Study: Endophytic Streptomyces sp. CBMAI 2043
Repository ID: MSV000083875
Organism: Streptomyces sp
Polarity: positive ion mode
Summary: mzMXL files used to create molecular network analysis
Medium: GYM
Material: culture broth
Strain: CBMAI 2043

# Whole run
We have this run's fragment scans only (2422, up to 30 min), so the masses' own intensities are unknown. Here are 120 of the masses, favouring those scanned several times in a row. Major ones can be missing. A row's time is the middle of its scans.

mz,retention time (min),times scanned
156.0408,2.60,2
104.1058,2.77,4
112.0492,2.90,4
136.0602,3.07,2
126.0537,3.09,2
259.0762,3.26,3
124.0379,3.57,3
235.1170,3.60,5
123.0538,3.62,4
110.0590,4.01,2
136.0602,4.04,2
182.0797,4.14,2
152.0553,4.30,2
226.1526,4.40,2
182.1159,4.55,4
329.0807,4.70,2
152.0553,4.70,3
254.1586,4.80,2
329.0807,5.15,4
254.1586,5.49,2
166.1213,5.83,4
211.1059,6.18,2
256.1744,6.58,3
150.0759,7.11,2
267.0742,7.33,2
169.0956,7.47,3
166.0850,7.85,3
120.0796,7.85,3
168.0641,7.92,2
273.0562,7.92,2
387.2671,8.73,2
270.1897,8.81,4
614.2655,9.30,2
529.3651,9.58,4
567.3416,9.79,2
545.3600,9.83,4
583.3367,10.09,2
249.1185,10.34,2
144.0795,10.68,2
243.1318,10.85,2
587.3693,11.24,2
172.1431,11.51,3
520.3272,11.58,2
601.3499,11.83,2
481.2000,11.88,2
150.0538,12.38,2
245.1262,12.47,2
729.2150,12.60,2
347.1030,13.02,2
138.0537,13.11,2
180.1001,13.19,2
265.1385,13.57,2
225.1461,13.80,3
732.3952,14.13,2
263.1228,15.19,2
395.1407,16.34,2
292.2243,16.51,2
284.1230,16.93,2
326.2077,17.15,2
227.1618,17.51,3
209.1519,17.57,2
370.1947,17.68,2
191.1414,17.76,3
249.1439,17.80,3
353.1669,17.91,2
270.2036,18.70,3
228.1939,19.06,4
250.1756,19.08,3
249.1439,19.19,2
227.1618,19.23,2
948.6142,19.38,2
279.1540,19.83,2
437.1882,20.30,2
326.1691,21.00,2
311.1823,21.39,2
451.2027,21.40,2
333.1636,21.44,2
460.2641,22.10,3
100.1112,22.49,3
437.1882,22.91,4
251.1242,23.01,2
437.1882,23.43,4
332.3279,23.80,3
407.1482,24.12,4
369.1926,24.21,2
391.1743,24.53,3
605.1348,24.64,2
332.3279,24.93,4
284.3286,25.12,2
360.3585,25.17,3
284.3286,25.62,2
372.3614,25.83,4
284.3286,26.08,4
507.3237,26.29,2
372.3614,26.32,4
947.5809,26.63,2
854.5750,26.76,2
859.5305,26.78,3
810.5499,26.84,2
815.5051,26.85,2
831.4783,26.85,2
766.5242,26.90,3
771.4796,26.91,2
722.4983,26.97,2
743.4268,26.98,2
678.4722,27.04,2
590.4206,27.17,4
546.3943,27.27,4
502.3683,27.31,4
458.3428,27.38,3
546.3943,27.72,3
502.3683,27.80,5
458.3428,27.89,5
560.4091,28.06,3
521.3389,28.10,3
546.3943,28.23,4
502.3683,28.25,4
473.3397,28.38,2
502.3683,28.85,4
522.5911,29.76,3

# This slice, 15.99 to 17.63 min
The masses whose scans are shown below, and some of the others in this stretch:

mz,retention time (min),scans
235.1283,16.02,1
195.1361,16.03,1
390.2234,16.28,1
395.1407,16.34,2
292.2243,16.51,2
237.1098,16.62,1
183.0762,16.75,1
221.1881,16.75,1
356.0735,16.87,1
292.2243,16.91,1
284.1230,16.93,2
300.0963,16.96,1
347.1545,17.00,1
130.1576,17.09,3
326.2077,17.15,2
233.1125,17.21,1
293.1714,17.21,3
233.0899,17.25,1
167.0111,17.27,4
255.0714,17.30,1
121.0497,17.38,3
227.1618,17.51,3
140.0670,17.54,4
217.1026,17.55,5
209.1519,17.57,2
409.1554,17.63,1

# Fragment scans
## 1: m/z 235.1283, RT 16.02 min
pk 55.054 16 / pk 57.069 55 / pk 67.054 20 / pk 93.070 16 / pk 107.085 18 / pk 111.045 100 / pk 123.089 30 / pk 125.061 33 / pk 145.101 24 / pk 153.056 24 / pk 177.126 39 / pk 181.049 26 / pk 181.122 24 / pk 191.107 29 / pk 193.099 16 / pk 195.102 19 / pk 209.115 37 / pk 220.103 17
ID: Ion formula probably C12H20NaO3+. This spectrum alone may not be enough to confirm it.
Assigned peaks: 55.054 C4H7+; 67.054 C5H7+; 93.070 C7H9+; 107.085 C8H11+; 111.045 C6H7O2+; 145.101 C11H13+; 181.122 C11H17O2+; 209.115 C10H18NaO3+

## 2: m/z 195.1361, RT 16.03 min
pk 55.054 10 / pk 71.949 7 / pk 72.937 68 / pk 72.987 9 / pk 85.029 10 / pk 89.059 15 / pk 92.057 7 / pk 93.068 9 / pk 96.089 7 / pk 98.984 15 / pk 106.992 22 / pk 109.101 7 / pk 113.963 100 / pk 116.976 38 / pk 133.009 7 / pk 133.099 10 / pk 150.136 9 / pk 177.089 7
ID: Ion formula probably C12H19O2+. Some main peaks are unassigned, so the spectrum may be mixed.

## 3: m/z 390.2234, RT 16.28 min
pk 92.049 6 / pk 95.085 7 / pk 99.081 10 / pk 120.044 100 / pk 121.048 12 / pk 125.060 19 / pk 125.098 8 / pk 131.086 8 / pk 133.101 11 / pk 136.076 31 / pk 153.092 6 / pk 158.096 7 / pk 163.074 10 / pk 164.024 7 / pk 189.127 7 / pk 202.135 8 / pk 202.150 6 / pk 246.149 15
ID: Ion formula probably C22H32NO5+.
Assigned peaks: 92.049 C6H6N+; 95.085 C7H11+; 99.081 C6H11O+; 120.044 C7H6NO+; 125.060 C7H9O2+; 131.086 C10H11+; 133.101 C10H13+; 136.076 C8H10NO+; 153.092 C9H13O2+; 158.096 C11H12N+; 189.127 C13H17O+; 246.149 C15H20NO2+

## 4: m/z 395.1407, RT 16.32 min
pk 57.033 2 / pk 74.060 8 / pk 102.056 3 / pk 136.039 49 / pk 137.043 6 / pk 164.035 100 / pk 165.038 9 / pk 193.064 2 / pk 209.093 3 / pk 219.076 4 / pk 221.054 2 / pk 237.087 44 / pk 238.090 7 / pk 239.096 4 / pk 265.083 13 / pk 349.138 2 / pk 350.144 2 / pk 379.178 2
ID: Ion C18H23N2O8+, likely [M+H]+ of C18H22N2O8; structure open. Class: Benzene and substituted derivatives.
Possible structures for C18H22N2O8 [M+H]+ (probability): CC1OC(=O)C(C)C(O)C(C)OC(=O)C1NC(=O)c1cccc(NC=O)c1O: 48%; CCC1C(=O)OC(C)C(NC(=O)c2cccc(NC=O)c2O)C(=O)OCC1O (in silico): 4%; not listed: 48%
Assigned peaks: 74.060 C3H8NO+; 136.039 C7H6NO2+; 164.035 C8H6NO3+; 219.076 C11H11N2O3+; 237.087 C11H13N2O4+

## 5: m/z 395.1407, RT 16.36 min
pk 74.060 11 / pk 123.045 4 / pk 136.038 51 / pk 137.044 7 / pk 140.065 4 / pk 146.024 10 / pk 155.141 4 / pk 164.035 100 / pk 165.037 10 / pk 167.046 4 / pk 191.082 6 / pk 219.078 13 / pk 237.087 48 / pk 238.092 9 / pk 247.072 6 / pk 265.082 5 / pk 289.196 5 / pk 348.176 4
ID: Ion C18H23N2O8+, likely [M+H]+ of C18H22N2O8; structure open. Class: Benzene and substituted derivatives.
Possible structures for C18H22N2O8 [M+H]+ (probability): CC1OC(=O)C(C)C(O)C(C)OC(=O)C1NC(=O)c1cccc(NC=O)c1O: 48%; CCC1C(=O)OC(C)C(NC(=O)c2cccc(NC=O)c2O)C(=O)OCC1O (in silico): 4%; not listed: 48%
Assigned peaks: 74.060 C3H8NO+; 164.035 C8H6NO3+; 191.082 C10H11N2O2+; 237.087 C11H13N2O4+; 247.072 C12H11N2O4+; 265.082 C12H13N2O5+

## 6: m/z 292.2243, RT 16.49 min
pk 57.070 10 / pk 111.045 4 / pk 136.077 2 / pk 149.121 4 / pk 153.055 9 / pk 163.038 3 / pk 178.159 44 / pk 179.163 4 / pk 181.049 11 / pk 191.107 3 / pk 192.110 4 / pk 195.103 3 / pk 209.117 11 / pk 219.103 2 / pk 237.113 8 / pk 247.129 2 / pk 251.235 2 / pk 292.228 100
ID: Ion formula C18H30NO2+; adduct and structure open.
Assigned peaks: 57.070 C4H9+; 111.045 C6H7O2+; 136.077 C8H10NO+; 178.159 C12H20N+; 191.107 C12H15O2+; 292.228 C18H30NO2+ (precursor)

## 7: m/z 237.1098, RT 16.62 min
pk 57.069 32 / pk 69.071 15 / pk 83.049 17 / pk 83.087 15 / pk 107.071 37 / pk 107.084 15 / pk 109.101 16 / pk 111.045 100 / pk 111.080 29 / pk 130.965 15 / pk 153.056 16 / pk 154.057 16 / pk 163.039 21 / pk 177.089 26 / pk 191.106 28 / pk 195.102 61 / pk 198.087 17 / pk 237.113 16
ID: Ion formula C13H17O4+; adduct and structure open.
Possible structures (probability): CC(=O)OC1=C(CC2CCCC2=O)C(=O)CC1 as [M+H]+: 14%; CC1(C)CC(=O)C2=C(C1)OC1(C)OC(=O)CC21 as [M+H]+: 8%; 3-(4-hexyl-2,5-dioxofuran-3-yl)propanoic acid, CCCCCCC1=C(CCC(=O)O)C(=O)OC1=O as [M+H-H2O]+: 3%; not listed: 75%
Assigned peaks: 57.069 C4H9+; 69.071 C5H9+; 83.049 C5H7O+; 107.071 C4H11O3+; 109.101 C8H13+; 111.045 C6H7O2+; 111.080 C7H11O+; 163.039 C9H7O3+; 195.102 C11H15O3+; 237.113 C13H17O4+ (precursor)

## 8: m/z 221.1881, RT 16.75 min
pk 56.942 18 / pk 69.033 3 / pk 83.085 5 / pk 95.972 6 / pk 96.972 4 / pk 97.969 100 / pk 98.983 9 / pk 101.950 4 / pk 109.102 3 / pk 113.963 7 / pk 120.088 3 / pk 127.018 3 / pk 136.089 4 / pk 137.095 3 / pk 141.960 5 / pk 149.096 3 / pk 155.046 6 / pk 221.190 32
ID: Ion formula probably C15H25O+. Some main peaks are unassigned, so the spectrum may be mixed.

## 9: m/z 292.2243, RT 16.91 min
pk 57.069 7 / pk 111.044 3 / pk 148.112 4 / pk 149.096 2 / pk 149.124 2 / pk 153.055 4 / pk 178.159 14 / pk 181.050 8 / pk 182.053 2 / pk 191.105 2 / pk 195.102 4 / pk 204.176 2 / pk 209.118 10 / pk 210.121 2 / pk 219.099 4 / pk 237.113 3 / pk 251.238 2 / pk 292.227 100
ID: Ion formula C18H30NO2+; adduct and structure open.

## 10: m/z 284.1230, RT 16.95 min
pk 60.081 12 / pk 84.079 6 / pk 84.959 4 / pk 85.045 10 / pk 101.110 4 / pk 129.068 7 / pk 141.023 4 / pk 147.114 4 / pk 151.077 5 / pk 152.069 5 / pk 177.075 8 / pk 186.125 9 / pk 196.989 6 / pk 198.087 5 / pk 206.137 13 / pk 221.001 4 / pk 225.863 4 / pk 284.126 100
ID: Small ions: 60.081 C3H10N+. No confident formula. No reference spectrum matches.

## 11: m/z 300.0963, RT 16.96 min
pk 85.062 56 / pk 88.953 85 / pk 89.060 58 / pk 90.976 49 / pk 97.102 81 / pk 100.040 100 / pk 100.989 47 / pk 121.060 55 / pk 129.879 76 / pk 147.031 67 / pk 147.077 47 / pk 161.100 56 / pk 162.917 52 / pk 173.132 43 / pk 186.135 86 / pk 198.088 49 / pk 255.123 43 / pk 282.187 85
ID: Small ions: 100.040 C4H6NO2+, 89.060 C4H9O2+. No confident formula. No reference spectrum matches.

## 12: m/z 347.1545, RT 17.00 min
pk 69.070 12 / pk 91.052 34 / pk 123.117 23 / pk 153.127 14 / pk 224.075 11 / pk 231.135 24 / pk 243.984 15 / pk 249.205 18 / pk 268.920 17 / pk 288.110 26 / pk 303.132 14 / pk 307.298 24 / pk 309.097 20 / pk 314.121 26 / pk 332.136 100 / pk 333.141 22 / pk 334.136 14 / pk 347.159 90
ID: Small ions: 123.117 C9H15+, 69.070 C5H9+. No confident formula. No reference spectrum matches.

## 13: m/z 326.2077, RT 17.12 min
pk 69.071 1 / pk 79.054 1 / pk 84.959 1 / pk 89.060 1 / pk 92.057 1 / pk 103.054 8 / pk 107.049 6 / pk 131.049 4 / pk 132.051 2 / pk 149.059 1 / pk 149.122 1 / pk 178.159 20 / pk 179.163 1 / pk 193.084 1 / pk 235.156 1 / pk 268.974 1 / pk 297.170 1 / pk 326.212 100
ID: Ion formula C21H28NO2+; adduct and structure open. Class: Phenylpropanoic acids.
Assigned peaks: 79.054 C6H7+; 103.054 C8H7+; 107.049 C7H7O+; 131.049 C9H7O+; 178.159 C12H20N+; 326.212 C21H28NO2+ (precursor)

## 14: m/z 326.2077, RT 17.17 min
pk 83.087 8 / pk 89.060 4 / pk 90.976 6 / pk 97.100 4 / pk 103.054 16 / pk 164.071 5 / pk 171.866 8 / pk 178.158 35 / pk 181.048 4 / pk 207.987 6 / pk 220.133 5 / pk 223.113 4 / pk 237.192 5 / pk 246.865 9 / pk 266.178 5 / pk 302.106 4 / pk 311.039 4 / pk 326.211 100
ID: Ion formula C21H28NO2+; adduct and structure open. This scan alone may not settle the call.

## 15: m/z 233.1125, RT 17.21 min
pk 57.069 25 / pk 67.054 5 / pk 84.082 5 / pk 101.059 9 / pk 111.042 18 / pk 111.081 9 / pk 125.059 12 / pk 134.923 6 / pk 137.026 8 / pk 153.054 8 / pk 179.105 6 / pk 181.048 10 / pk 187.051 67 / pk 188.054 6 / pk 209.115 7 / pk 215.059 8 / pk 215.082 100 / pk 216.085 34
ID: Small ions: 101.059 C5H9O2+, 57.069 C4H9+. No confident formula. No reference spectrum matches.

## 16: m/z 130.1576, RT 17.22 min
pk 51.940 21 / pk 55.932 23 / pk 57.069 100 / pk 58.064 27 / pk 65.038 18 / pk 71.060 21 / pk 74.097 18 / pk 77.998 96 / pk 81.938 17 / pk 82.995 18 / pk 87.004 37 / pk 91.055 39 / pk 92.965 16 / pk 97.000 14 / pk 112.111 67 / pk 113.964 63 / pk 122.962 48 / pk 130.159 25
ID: Ion formula probably C8H20N+. Some main peaks are unassigned, so the spectrum may be mixed.

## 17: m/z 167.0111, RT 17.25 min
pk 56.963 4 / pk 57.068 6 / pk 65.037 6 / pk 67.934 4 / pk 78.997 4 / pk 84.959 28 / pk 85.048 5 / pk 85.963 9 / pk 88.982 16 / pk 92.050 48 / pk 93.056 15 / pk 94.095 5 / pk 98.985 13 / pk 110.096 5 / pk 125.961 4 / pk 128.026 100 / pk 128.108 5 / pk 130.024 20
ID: No confident formula. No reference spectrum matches.

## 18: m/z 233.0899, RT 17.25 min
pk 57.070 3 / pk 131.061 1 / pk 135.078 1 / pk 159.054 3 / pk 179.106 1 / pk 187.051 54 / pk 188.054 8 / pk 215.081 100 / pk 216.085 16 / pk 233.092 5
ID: nalidixic acid, C12H12N2O3, [M+H]+, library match (level 2). SMILES CCn1cc(C(=O)O)c(=O)c2ccc(C)nc21. (Diazanaphthalenes).
Assigned peaks: 131.061 C8H7N2+; 159.054 C9H7N2O+; 187.051 C10H7N2O2+; 215.081 C12H11N2O2+; 233.092 C12H13N2O3+ (precursor)

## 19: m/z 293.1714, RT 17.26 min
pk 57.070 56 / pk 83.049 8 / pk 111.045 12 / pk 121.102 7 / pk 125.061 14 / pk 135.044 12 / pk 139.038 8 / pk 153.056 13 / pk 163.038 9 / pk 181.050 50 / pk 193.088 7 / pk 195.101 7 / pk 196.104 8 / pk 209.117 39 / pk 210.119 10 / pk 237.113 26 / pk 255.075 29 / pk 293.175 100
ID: Small ions: 121.102 C9H13+, 83.049 C5H7O+, 57.070 C4H9+. Candidate ion formulas, none certain: C17H25O4+, score 0.30. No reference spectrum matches.

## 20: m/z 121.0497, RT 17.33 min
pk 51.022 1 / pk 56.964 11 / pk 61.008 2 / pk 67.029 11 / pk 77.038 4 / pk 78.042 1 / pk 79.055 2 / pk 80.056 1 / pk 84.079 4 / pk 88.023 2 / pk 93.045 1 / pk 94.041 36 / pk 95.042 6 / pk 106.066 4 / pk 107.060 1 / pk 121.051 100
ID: Ion C5H5N4+, likely [M+H]+ of C5H4N4; structure open. This spectrum alone may not be enough to confirm it.
Possible structures for C5H4N4 [M+H]+ (probability): Purine, c1ncc2nc[nH]c2n1: 51%; not listed: 49%
Assigned peaks: 67.029 C3H3N2+; 94.041 C4H4N3+; 121.051 C5H5N4+ (precursor)

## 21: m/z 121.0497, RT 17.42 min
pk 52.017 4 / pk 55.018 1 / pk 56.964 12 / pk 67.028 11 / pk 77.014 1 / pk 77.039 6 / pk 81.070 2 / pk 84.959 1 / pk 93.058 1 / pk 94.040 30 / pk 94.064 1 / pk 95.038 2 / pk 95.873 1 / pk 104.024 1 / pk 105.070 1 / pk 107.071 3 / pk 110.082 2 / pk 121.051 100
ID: Ion C5H5N4+, likely [M+H]+ of C5H4N4; structure open. This spectrum alone may not be enough to confirm it.
Possible structures for C5H4N4 [M+H]+ (probability): Purine, c1ncc2nc[nH]c2n1: 51%; not listed: 49%
Assigned peaks: 67.028 C3H3N2+; 94.040 C4H4N3+; 121.051 C5H5N4+ (precursor)

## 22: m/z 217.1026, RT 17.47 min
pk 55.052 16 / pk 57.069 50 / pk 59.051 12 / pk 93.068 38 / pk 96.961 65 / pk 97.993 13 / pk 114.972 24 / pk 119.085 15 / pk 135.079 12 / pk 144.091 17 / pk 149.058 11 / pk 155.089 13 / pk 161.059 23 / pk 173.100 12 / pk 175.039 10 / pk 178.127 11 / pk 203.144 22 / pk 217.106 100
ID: Neutral losses: C6H10O5 to 55.052. No confident formula. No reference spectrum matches.

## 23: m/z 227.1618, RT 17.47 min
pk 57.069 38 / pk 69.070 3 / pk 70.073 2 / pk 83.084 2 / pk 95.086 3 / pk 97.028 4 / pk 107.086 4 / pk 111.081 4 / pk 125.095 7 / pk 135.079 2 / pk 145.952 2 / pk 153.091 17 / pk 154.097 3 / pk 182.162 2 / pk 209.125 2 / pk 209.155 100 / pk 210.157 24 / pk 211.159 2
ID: Ion C13H23O3+, likely [M+H]+ of C13H22O3; structure open.

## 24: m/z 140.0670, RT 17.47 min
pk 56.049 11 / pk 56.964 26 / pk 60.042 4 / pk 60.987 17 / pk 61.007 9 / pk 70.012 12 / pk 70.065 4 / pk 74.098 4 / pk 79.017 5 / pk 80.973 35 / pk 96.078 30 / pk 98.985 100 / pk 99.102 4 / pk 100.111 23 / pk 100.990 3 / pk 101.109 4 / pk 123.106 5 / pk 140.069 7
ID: Ion formula probably C5H11NNaO2+. This spectrum alone may not be enough to confirm it. Some main peaks are unassigned, so the spectrum may be mixed.

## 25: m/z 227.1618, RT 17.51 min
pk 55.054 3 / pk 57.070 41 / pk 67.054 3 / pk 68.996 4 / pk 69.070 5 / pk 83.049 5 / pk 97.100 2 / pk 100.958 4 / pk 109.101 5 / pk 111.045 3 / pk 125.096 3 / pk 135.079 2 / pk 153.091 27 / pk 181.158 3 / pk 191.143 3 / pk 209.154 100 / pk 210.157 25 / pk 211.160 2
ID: Ion C13H23O3+, likely [M+H]+ of C13H22O3; structure open.
Assigned peaks: 57.070 C4H9+; 68.996 C3HO2+; 69.070 C5H9+; 83.049 C5H7O+; 109.101 C8H13+; 153.091 C9H13O2+; 209.154 C13H21O2+

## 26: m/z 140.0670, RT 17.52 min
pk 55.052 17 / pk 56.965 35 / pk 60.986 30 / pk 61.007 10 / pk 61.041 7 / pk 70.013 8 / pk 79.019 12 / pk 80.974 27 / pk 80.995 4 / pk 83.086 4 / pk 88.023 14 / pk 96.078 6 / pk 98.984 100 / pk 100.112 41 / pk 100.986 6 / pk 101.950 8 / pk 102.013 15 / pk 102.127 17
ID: Ion formula probably C5H11NNaO2+. This spectrum alone may not be enough to confirm it. Some main peaks are unassigned, so the spectrum may be mixed.

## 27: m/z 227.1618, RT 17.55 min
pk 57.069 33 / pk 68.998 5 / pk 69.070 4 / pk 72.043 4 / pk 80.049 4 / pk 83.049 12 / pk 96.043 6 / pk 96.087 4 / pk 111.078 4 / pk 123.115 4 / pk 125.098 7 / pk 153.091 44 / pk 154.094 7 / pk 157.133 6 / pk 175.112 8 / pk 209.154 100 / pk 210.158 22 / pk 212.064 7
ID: Ion C13H23O3+, likely [M+H]+ of C13H22O3; structure open.
Assigned peaks: 57.069 C4H9+; 68.998 C3HO2+; 69.070 C5H9+; 83.049 C5H7O+; 153.091 C9H13O2+; 175.112 C12H15O+; 209.154 C13H21O2+

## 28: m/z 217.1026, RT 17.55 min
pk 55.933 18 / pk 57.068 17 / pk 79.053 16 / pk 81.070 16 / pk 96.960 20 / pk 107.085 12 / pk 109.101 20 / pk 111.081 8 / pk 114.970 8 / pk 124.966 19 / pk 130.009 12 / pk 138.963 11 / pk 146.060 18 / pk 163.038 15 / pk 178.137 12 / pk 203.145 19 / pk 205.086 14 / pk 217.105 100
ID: Small ions: 107.085 C8H11+, 81.070 C6H9+. No confident formula. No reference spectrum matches.

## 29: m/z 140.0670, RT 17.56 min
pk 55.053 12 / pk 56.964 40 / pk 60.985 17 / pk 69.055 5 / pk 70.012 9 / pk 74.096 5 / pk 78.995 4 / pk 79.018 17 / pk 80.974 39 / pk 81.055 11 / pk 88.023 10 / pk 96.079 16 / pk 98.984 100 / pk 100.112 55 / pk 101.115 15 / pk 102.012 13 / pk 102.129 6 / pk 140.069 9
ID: Neutral losses: CO2 to 96.079. No confident formula. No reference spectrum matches.

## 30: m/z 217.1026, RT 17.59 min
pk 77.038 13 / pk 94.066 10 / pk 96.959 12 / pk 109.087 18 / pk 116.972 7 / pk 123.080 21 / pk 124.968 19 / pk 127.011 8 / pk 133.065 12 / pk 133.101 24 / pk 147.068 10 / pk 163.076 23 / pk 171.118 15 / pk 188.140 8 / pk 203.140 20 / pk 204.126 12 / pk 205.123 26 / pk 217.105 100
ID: No confident formula. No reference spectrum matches.

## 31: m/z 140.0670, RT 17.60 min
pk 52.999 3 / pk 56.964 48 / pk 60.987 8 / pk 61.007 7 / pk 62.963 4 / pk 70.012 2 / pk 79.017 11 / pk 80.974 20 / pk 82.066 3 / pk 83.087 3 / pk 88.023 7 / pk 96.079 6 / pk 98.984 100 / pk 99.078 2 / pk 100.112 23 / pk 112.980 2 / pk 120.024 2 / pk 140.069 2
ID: Ion formula probably C5H11NNaO2+. This spectrum alone may not be enough to confirm it. Some main peaks are unassigned, so the spectrum may be mixed.

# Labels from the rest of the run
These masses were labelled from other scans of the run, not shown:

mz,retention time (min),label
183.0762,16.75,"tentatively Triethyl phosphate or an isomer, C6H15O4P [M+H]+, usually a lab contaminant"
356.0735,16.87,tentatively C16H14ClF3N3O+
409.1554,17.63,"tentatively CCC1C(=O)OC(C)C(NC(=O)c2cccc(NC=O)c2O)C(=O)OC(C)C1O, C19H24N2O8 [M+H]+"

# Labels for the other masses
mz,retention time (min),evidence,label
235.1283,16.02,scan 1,tentatively C12H20NaO3+
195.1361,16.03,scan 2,tentatively C12H19O2+ (the spectrum may be mixed)
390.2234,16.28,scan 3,tentatively C22H32NO5+
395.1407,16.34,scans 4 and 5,probably C18H22N2O8 [M+H]+
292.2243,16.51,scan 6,C18H30NO2+
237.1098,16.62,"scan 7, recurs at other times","C13H17O4+ (perhaps background, or a peak's tail)"
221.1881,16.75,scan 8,tentatively C15H25O+ (the spectrum may be mixed)
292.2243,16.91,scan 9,probably C18H30NO2+
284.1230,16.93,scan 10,no label
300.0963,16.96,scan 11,no label
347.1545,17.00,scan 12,no label
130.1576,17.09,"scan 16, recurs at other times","tentatively C8H20N+ (the spectrum may be mixed) (perhaps background, or a peak's tail)"
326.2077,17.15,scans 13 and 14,C21H28NO2+
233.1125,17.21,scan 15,no label
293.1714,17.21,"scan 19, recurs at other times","no label (perhaps background, or a peak's tail)"
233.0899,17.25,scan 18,"putatively nalidixic acid, C12H12N2O3 [M+H]+"
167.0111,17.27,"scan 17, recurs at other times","no label (perhaps background, or a peak's tail)"
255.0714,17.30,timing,probably [M+Na]+ of the molecule that gives 233.0899 (putatively nalidixic acid)
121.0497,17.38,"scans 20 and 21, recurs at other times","probably C5H4N4 [M+H]+ (perhaps background, or a peak's tail)"
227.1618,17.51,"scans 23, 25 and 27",probably C13H22O3 [M+H]+
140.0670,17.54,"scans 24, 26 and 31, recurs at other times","tentatively C5H11NNaO2+ (the spectrum may be mixed) (perhaps background, or a peak's tail)"
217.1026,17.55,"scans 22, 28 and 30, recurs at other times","no label (perhaps background, or a peak's tail)"
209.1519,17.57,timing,probably [M+H-H2O]+ of the molecule that gives 227.1618 (C13H22O3)

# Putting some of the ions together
- At 17.25 min, 2 masses probably come from one molecule, putatively nalidixic acid (C12H12N2O3): 233.0899 [M+H]+ and 255.0714 [M+Na]+.
- At 17.51 min, 2 masses probably come from one molecule, C13H22O3: 227.1618 [M+H]+ and 209.1519 [M+H-H2O]+.